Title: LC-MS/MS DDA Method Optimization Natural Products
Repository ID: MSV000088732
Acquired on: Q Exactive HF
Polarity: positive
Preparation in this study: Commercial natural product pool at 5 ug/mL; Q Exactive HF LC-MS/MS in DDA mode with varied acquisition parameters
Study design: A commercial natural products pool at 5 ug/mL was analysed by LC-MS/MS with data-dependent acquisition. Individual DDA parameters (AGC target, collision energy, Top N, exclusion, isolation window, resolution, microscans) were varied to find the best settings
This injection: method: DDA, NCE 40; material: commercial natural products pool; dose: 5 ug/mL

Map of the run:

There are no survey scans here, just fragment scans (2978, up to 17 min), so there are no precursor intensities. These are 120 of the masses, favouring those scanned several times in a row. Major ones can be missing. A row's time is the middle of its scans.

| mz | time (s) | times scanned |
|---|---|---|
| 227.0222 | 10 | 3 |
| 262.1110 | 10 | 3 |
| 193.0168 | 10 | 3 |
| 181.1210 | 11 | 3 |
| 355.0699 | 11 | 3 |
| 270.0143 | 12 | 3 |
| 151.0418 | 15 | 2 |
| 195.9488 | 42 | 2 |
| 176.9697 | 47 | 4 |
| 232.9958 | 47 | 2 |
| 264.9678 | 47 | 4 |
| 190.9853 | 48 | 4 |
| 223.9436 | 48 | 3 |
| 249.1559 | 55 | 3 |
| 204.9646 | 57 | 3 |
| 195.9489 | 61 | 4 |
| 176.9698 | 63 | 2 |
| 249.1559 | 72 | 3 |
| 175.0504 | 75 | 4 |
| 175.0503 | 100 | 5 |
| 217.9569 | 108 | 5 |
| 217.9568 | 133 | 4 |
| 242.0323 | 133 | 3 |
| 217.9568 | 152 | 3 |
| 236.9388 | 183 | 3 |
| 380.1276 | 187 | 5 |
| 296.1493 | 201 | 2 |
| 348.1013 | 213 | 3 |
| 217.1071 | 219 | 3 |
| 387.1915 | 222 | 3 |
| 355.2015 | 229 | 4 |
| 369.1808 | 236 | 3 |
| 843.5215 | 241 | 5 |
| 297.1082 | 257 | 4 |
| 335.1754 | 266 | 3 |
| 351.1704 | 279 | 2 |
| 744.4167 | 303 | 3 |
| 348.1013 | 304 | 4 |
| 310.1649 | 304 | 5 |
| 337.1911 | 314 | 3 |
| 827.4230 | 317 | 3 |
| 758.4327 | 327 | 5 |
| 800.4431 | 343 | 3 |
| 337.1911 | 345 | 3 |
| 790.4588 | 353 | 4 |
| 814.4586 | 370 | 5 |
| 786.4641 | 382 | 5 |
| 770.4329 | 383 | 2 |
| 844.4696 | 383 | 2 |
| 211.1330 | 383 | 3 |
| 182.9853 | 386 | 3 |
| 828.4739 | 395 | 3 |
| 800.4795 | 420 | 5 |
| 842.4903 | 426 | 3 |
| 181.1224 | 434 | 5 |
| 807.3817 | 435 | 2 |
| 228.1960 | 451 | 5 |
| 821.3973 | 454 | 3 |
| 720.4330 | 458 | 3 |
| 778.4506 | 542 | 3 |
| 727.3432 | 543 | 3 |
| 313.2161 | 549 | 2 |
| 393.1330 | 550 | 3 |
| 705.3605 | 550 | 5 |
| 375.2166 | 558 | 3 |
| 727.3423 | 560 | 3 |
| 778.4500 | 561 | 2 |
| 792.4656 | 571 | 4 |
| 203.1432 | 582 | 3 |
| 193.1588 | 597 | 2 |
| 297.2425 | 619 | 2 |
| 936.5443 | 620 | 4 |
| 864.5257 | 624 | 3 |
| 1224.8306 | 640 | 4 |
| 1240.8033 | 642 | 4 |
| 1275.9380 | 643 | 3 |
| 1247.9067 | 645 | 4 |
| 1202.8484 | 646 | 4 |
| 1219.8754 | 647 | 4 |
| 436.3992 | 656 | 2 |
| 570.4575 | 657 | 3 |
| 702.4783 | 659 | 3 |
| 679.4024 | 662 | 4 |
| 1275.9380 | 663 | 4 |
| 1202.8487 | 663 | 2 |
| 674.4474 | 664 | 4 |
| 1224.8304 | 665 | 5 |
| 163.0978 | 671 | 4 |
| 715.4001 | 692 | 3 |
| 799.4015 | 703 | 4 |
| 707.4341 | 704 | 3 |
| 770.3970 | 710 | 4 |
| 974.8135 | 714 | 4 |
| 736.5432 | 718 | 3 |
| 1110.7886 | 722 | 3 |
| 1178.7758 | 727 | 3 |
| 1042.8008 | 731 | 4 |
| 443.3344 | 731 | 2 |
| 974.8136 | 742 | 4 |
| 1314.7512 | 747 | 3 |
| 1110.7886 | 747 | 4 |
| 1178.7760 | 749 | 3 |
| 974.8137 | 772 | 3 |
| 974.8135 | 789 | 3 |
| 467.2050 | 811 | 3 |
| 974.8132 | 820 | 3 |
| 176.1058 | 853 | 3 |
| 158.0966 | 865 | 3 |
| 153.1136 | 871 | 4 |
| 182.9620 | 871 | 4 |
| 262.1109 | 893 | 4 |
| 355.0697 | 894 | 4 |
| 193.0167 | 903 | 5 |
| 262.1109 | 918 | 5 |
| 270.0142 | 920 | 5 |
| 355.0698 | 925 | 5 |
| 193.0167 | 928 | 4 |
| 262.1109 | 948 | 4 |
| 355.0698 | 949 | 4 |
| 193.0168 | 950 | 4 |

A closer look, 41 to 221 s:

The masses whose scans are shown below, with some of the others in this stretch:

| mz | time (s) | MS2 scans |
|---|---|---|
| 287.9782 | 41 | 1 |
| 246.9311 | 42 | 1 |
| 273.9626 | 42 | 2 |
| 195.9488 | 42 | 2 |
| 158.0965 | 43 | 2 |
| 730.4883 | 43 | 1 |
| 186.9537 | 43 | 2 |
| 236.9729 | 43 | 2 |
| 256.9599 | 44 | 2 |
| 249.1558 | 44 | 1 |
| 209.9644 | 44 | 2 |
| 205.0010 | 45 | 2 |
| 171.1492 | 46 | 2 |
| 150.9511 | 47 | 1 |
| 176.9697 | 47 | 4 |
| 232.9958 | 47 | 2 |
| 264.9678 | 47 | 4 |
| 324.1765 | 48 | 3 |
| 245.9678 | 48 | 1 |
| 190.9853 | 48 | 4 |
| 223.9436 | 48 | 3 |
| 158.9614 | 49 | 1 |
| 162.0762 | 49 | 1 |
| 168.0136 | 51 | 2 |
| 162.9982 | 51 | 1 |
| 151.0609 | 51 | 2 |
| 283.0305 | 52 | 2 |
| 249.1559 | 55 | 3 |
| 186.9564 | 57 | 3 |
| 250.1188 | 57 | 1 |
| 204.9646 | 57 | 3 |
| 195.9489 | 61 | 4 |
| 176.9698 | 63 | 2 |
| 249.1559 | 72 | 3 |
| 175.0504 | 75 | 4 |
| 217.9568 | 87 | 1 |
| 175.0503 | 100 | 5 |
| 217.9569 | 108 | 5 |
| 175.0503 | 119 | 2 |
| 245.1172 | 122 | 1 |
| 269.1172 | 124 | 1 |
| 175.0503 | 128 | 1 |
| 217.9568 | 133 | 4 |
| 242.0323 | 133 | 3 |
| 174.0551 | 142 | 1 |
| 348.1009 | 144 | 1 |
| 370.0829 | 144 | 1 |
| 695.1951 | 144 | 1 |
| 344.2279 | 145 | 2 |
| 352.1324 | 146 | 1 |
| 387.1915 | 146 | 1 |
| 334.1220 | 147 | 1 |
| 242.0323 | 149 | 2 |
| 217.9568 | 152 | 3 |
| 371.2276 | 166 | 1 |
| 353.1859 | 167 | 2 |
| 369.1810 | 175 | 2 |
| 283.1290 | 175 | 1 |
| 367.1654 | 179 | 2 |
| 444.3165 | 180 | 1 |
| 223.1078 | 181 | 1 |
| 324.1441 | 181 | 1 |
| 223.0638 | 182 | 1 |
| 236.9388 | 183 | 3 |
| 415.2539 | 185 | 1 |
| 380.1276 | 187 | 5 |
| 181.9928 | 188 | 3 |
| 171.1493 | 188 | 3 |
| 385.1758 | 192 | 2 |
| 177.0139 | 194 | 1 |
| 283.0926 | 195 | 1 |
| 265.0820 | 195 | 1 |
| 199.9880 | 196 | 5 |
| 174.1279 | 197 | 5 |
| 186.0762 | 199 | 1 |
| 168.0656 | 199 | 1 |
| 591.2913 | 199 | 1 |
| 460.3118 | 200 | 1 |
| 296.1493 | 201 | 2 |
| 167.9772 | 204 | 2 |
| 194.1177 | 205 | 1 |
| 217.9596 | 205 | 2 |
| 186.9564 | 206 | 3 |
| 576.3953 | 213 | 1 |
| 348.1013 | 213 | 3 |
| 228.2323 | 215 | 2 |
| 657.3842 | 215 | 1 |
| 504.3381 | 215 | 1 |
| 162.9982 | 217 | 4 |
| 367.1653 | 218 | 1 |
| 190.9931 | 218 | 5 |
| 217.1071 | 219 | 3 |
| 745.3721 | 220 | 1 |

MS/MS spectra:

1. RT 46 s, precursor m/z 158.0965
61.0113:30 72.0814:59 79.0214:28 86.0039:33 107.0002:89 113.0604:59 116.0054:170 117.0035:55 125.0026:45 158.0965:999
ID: Tentative composition C11H12N+. May be an in-source fragment.

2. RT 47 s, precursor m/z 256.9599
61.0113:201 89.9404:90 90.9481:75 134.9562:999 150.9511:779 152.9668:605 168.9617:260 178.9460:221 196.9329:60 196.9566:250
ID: Likely inorganic or metal-containing ion.

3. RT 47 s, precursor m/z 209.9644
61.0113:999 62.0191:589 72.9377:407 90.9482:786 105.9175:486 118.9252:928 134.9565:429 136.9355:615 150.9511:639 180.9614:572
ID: Likely inorganic or metal-containing ion.

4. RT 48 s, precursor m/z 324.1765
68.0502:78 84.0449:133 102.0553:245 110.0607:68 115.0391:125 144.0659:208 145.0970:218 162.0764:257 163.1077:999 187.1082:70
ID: Ion C12H26N3O7+, likely [M+H]+ of C12H25N3O7; structure open. Likely class: Organooxygen compounds.
Peak formulas, by exact mass: 187.1082 = C8H15N2O3+ | 163.1077 = C6H15N2O3+ | 162.0764 = C6H12NO4+ | 145.0970 = C6H13N2O2+ | 144.0659 = C6H10NO3+ | 115.0391 = C5H7O3+ | 110.0607 = C6H8NO+ | 102.0553 = C4H8NO2+ | 84.0449 = C4H6NO+ | 68.0502 = C4H6N+
Candidates for C12H25N3O7 [M+H]+, with the chance of each: 4-O-(6-Amino-6-deoxy-glucopyranosyl)-2-deoxy-streptamine, NCC1OC(OC2C(N)CC(N)C(O)C2O)C(O)C(O)C1O: 27% | Paromamine, NC1CC(N)C(OC2OC(CO)C(O)C(O)C2N)C(O)C1O: 21% | Tobramycin, fragment AB or degraded, NC1CC(N)C(OC2OC(CO)C(O)C(N)C2O)C(O)C1O: 10% | none of these: 42%

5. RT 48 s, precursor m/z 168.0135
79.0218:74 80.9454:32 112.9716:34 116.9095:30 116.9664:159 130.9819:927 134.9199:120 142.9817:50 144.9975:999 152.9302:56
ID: Likely inorganic or metal-containing ion. A better scan would help confirm this.

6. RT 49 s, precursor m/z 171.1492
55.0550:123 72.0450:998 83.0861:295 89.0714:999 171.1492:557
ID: Ion C9H19N2O+, likely [M+H]+ of C9H18N2O; structure open.
Peak formulas, by exact mass: 171.1492 = C9H19N2O+ precursor | 89.0714 = C3H9N2O+ loss of C6H10 | 83.0861 = C6H11+ loss of C3H8N2O | 72.0450 = C3H6NO+ loss of C6H13N | 55.0550 = C4H7+
Candidates for C9H18N2O [M+H]+, with the chance of each: 3-Cyclohexyl-1,1-dimethylurea, CN(C)C(=O)NC1CCCCC1: 14% | none of these: 86%

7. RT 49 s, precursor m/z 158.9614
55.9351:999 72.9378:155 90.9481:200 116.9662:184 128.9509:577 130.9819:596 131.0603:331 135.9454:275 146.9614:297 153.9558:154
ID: Likely salt cluster ion.

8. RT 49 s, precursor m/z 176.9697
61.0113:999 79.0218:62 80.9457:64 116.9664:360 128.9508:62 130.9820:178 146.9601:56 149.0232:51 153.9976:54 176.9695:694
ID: Likely inorganic or metal-containing ion.

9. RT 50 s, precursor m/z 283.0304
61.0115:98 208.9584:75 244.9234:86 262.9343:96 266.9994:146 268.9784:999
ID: Likely inorganic or metal-containing ion.

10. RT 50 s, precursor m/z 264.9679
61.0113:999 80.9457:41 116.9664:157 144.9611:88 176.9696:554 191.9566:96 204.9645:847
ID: Likely inorganic or metal-containing ion.

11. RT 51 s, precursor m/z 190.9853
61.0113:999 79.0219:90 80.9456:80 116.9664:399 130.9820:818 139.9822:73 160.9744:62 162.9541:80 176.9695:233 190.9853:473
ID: Likely inorganic or metal-containing ion.

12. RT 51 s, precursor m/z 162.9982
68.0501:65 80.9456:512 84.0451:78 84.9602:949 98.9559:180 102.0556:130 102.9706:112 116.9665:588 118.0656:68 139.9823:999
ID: Likely inorganic or metal-containing ion.

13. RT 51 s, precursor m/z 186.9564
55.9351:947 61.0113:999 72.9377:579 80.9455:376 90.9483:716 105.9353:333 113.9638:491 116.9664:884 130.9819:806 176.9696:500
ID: Likely inorganic or metal-containing ion.

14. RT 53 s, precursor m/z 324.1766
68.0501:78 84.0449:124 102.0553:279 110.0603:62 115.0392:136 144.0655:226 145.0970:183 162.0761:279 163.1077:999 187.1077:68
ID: Ion C12H26N3O7+, likely [M+H]+ of C12H25N3O7; structure open. Likely class: Organooxygen compounds.
Peak formulas, by exact mass: 187.1077 = C8H15N2O3+ | 163.1077 = C6H15N2O3+ | 162.0761 = C6H12NO4+ | 145.0970 = C6H13N2O2+ | 144.0655 = C6H10NO3+ | 115.0392 = C5H7O3+ | 110.0603 = C6H8NO+ | 102.0553 = C4H8NO2+ | 84.0449 = C4H6NO+ | 68.0501 = C4H6N+
Candidates for C12H25N3O7 [M+H]+, with the chance of each: 4-O-(6-Amino-6-deoxy-glucopyranosyl)-2-deoxy-streptamine, NCC1OC(OC2C(N)CC(N)C(O)C2O)C(O)C(O)C1O: 27% | Paromamine, NC1CC(N)C(OC2OC(CO)C(O)C(O)C2N)C(O)C1O: 21% | Tobramycin, fragment AB or degraded, NC1CC(N)C(OC2OC(CO)C(O)C(N)C2O)C(O)C1O: 10% | none of these: 42%

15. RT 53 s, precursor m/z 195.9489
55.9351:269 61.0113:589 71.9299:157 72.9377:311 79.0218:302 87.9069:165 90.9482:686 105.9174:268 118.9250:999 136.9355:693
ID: Likely inorganic or metal-containing ion.

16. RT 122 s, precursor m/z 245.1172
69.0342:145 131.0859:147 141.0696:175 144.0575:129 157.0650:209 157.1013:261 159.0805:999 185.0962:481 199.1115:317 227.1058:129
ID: Ion formula C15H17O3+; adduct and structure open.
Peak formulas, by exact mass: 199.1115 = C14H15O+ loss of CH2O2 | 185.0962 = C13H13O+ loss of C2H4O2 | 159.0805 = C11H11O+ loss of C4H6O2 | 157.1013 = C12H13+ loss of C3H4O3 | 157.0650 = C11H9O+ loss of C4H8O2 | 144.0575 = C10H8O+• | 141.0696 = C11H9+ | 131.0859 = C10H11+ | 69.0342 = C4H5O+

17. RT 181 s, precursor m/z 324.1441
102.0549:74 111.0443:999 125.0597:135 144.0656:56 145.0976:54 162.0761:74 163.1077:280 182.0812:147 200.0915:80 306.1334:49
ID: Tentative composition C16H22NO6+.
Peak formulas, by exact mass: 306.1334 = C16H20NO5+ loss of H2O | 200.0915 = C9H14NO4+ | 182.0812 = C9H12NO3+ | 162.0761 = C6H12NO4+ | 144.0656 = C6H10NO3+ | 125.0597 = C7H9O2+ | 111.0443 = C6H7O2+ | 102.0549 = C4H8NO2+

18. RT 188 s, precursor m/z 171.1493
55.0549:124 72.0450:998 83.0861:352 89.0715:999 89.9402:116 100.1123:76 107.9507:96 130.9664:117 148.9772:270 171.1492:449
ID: Ion C9H19N2O+, likely [M+H]+ of C9H18N2O; structure open.
Peak formulas, by exact mass: 171.1492 = C9H19N2O+ precursor | 100.1123 = C6H14N+ loss of C3H5NO | 89.0715 = C3H9N2O+ loss of C6H10 | 83.0861 = C6H11+ loss of C3H8N2O | 72.0450 = C3H6NO+ loss of C6H13N | 55.0549 = C4H7+
Candidates for C9H18N2O [M+H]+, with the chance of each: 3-Cyclohexyl-1,1-dimethylurea, CN(C)C(=O)NC1CCCCC1: 49% | none of these: 51%

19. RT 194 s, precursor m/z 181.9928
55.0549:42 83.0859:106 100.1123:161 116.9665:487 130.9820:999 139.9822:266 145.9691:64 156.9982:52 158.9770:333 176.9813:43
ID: Likely inorganic or metal-containing ion.

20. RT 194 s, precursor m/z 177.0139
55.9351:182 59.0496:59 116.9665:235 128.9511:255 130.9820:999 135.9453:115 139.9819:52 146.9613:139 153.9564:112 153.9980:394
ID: Likely inorganic or metal-containing ion.

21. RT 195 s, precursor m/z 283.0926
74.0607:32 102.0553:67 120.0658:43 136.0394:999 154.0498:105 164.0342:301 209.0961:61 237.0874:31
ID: Tentatively N-(3-formamido-2-hydroxybenzoyl)-l-threonine, CC(O)C(NC(=O)c1cccc(NC=O)c1O)C(=O)O or a related isomer (C12H14N2O6, [M+H]+). Likely class: Benzene and substituted derivatives.
Peak formulas, by exact mass: 164.0342 = C8H6NO3+ | 154.0498 = C7H8NO3+ | 136.0394 = C7H6NO2+ | 120.0658 = C4H10NO3+ | 102.0553 = C4H8NO2+
Candidates for C12H14N2O6 [M+H]+, with the chance of each: N-(3-formamido-2-hydroxybenzoyl)-l-threonine, CC(O)C(NC(=O)c1cccc(NC=O)c1O)C(=O)O: 37% | COC(=O)C(CO)NC(=O)c1cccc(NC=O)c1O: 5% | CC(OC(=O)c1cccc(NC=O)c1O)C(N)C(=O)O (in silico): 4% | none of these: 54%

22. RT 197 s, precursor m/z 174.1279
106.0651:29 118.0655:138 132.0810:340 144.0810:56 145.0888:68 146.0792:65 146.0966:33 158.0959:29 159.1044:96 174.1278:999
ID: [M+H]+ of C12H15N, probably 2,2,4-Trimethyl-1,2-dihydroquinoline, CC1=CC(C)(C)Nc2ccccc21. Likely class: Quinolines and derivatives.
Peak formulas, by exact mass: 174.1278 = C12H16N+ precursor | 159.1044 = C11H13N+• | 158.0959 = C11H12N+ loss of CH4 | 146.0966 = C10H12N+ loss of C2H4 | 145.0888 = C10H11N+• | 144.0810 = C10H10N+ loss of C2H6 | 132.0810 = C9H10N+ loss of C3H6 | 118.0655 = C8H8N+ loss of C4H8 | 106.0651 = C7H8N+ loss of C5H8
Candidates for C12H15N [M+H]+, with the chance of each: 2,2,4-Trimethyl-1,2-dihydroquinoline, CC1=CC(C)(C)Nc2ccccc21: 89% | none of these: 11%

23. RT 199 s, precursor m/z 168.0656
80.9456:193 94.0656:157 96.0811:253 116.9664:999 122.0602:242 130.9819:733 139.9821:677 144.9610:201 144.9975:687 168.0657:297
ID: Ion formula C8H10NO3+; adduct and structure open. Another ion of the same compound would help confirm this. Some main peaks are unassigned, so the spectrum may be mixed.

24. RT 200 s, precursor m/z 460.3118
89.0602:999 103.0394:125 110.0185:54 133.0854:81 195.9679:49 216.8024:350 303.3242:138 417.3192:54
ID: Ion C20H46NO10+, likely [M+NH4]+ of C20H42O10; structure open. Likely class: Organooxygen compounds. A better scan would help confirm this.
Peak formulas, by exact mass: 133.0854 = C6H13O3+ | 103.0394 = C4H7O3+ | 89.0602 = C4H9O2+
Candidates for C20H42O10 [M+NH4]+, with the chance of each: PEG-10EO, CCOCCOCCOCCOCCOCCOCCOCCOCCOCCO: 44% | none of these: 56%

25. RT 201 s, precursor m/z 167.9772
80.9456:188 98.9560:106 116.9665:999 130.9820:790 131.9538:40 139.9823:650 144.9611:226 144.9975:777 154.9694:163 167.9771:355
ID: Likely inorganic or metal-containing ion.

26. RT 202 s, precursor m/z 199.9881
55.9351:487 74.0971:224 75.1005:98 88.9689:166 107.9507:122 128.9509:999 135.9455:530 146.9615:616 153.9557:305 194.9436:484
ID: Likely inorganic or metal-containing ion.

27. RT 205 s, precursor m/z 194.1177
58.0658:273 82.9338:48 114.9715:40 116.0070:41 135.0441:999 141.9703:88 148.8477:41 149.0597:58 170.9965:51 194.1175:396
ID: [M]+ of C11H16NO2; best candidate, uncertain: (4-carboxyphenyl)methyl-trimethylazanium, C[N+](C)(C)Cc1ccc(C(=O)O)cc1.
Peak formulas, by exact mass: 194.1175 = C11H16NO2+ precursor | 149.0597 = C9H9O2+ loss of C2H7N | 135.0441 = C8H7O2+ loss of C3H9N | 58.0658 = C3H8N+
Candidates for C11H16NO2 [M]+, with the chance of each: (4-carboxyphenyl)methyl-trimethylazanium, C[N+](C)(C)Cc1ccc(C(=O)O)cc1: 55% | (3-carboxyphenyl)methyl-trimethylazanium, C[N+](C)(C)Cc1cccc(C(=O)O)c1: 6% | none of these: 39%

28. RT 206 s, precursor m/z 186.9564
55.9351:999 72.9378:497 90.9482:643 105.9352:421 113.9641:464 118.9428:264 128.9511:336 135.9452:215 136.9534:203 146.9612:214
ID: Likely inorganic or metal-containing ion.

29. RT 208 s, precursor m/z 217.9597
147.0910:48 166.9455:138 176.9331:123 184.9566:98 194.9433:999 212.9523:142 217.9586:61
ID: Likely inorganic or metal-containing ion.

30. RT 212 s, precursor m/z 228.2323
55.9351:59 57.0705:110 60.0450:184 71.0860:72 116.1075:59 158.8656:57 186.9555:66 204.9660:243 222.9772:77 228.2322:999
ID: Tentative composition C14H30NO+.

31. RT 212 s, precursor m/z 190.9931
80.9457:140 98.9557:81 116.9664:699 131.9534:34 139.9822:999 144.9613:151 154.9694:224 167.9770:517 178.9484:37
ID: Likely inorganic or metal-containing ion.

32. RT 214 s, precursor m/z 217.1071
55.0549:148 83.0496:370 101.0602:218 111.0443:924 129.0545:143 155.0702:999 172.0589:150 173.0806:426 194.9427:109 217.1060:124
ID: Ion C10H17O5+, likely [M+H]+ of C10H16O5; structure open.
Peak formulas, by exact mass: 217.1060 = C10H17O5+ precursor | 173.0806 = C8H13O4+ loss of C2H4O | 155.0702 = C8H11O3+ loss of C2H6O2 | 129.0545 = C6H9O3+ loss of C4H8O2 | 111.0443 = C6H7O2+ | 101.0602 = C5H9O2+ | 83.0496 = C5H7O+ | 55.0549 = C4H7+

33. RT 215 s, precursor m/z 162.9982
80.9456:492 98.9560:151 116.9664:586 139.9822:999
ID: Likely inorganic or metal-containing ion.

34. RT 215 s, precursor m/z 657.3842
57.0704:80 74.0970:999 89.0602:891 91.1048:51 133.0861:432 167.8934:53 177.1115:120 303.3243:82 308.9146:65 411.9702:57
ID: Small ions: 133.0861 C6H13O3+, 89.0602 C4H9O2+. Commonly read as 133.0861 (polyethylene glycol unit), 89.0602 (polyethylene glycol unit), though other structures fit.

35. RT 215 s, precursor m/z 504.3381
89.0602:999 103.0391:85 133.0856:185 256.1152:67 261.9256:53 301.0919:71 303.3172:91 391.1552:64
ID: Ion C22H50NO11+, likely [M+NH4]+ of C22H46O11; structure open. Likely class: Organooxygen compounds.
Peak formulas, by exact mass: 133.0856 = C6H13O3+ | 103.0391 = C4H7O3+ | 89.0602 = C4H9O2+
Candidates for C22H46O11 [M+NH4]+, with the chance of each: CCOCCOCCOCCOCCOCCOCCOCCOCCOCCOCCO: 10% | OCCOCCOCCOCCOCCCCOCCOCCOCCOCCOCCO: 7% | none of these: 83%

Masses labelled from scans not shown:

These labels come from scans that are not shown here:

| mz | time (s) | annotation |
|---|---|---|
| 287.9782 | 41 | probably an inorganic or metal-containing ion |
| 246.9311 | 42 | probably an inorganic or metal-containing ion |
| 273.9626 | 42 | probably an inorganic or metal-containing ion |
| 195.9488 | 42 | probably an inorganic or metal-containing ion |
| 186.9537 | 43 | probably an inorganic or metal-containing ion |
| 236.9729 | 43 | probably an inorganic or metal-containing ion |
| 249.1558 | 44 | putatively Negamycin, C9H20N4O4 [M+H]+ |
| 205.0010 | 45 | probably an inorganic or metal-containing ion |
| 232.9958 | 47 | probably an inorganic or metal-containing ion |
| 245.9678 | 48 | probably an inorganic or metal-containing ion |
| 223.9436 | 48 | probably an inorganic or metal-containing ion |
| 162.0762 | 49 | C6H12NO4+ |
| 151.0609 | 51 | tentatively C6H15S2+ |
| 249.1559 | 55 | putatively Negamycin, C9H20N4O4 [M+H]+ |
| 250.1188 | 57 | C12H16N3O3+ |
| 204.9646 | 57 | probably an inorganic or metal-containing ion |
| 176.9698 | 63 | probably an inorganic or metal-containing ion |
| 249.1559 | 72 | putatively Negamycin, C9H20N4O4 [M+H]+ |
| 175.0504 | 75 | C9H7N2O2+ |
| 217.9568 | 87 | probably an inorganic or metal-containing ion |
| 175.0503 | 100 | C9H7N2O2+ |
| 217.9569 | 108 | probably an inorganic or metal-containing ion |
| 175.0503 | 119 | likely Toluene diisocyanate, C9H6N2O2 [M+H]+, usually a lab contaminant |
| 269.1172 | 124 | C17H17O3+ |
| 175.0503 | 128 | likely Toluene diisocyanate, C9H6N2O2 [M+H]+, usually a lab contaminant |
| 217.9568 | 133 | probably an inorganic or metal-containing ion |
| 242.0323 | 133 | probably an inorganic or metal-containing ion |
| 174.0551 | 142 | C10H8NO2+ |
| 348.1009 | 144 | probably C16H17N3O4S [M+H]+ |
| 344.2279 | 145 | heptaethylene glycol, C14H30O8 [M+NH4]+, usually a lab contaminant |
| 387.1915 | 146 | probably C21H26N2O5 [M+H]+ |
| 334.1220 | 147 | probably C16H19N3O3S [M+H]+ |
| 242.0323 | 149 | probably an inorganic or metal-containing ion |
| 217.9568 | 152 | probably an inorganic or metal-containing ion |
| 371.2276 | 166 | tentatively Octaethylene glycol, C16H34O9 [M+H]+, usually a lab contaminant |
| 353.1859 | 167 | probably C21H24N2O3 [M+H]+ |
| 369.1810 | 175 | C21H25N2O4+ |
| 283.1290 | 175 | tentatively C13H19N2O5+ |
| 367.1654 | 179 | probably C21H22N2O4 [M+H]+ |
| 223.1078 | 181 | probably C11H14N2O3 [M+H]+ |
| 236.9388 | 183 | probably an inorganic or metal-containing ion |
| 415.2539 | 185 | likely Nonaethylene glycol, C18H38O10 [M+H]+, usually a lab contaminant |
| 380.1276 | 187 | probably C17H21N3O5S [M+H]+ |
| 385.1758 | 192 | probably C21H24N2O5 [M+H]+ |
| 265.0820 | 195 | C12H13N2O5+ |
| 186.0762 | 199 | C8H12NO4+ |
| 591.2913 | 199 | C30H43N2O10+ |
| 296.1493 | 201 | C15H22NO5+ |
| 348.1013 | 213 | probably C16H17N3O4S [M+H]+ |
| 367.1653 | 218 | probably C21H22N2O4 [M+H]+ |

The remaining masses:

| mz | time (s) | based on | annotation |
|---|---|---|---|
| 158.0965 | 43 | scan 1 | tentatively C11H12N+ |
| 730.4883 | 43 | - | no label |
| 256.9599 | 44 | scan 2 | probably an inorganic or metal-containing ion |
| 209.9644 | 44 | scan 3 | probably an inorganic or metal-containing ion |
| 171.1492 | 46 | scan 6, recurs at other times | probably C9H18N2O [M+H]+ (perhaps background, or a peak's tail) |
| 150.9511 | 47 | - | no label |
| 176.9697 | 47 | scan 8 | probably an inorganic or metal-containing ion |
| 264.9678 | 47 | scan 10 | probably an inorganic or metal-containing ion |
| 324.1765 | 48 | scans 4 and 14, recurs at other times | probably C12H25N3O7 [M+H]+ (perhaps background, or a peak's tail) |
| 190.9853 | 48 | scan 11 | probably an inorganic or metal-containing ion |
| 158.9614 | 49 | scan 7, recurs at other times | probably a salt cluster ion (perhaps background, or a peak's tail) |
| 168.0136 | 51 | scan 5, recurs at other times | probably an inorganic or metal-containing ion (perhaps background, or a peak's tail) |
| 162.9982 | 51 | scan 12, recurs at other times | probably an inorganic or metal-containing ion (perhaps background, or a peak's tail) |
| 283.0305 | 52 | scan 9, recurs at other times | probably an inorganic or metal-containing ion (perhaps background, or a peak's tail) |
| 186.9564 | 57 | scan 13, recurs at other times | probably an inorganic or metal-containing ion (perhaps background, or a peak's tail) |
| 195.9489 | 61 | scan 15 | probably an inorganic or metal-containing ion |
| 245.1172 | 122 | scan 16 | C15H17O3+ |
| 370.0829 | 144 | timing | probably [M+Na]+ of the molecule that gives 348.1009 (C16H17N3O4S) |
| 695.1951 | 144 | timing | probably [2M+H]+ of the molecule that gives 348.1009 (C16H17N3O4S) |
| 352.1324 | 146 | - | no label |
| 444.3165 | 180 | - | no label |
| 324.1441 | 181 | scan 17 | tentatively C16H22NO6+ |
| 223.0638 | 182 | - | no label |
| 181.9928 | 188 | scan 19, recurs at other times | probably an inorganic or metal-containing ion (perhaps background, or a peak's tail) |
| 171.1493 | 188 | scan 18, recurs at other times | probably C9H18N2O [M+H]+ (perhaps background, or a peak's tail) |
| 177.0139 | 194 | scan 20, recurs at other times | probably an inorganic or metal-containing ion (perhaps background, or a peak's tail) |
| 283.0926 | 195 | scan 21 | tentatively N-(3-formamido-2-hydroxybenzoyl)-l-threonine or an isomer, C12H14N2O6 [M+H]+ |
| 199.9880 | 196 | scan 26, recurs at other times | probably an inorganic or metal-containing ion (perhaps background, or a peak's tail) |
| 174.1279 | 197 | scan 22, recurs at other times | likely 2,2,4-Trimethyl-1,2-dihydroquinoline, C12H15N [M+H]+, usually a lab contaminant (perhaps background, or a peak's tail) |
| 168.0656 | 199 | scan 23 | probably C8H10NO3+ (the spectrum may be mixed) |
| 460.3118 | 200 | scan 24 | probably C20H42O10 [M+NH4]+ |
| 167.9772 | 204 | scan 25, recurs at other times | probably an inorganic or metal-containing ion (perhaps background, or a peak's tail) |
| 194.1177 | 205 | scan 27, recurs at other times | tentatively (4-carboxyphenyl)methyl-trimethylazanium, C11H16NO2 [M]+, usually a lab contaminant (perhaps background, or a peak's tail) |
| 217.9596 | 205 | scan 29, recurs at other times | probably an inorganic or metal-containing ion (perhaps background, or a peak's tail) |
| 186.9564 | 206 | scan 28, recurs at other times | probably an inorganic or metal-containing ion (perhaps background, or a peak's tail) |
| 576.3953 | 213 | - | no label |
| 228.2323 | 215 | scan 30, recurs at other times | tentatively C14H30NO+ (perhaps background, or a peak's tail) |
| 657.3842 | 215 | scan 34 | no label |
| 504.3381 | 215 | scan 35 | probably C22H46O11 [M+NH4]+ |
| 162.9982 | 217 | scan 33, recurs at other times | probably an inorganic or metal-containing ion (perhaps background, or a peak's tail) |
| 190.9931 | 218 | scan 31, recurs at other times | probably an inorganic or metal-containing ion (perhaps background, or a peak's tail) |
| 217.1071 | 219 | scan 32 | probably C10H16O5 [M+H]+ |
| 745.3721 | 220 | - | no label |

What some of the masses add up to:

- At 144 s, 3 masses probably come from one molecule, C16H17N3O4S: 348.1009 [M+H]+, 370.0829 [M+Na]+ and 695.1951 [2M+H]+.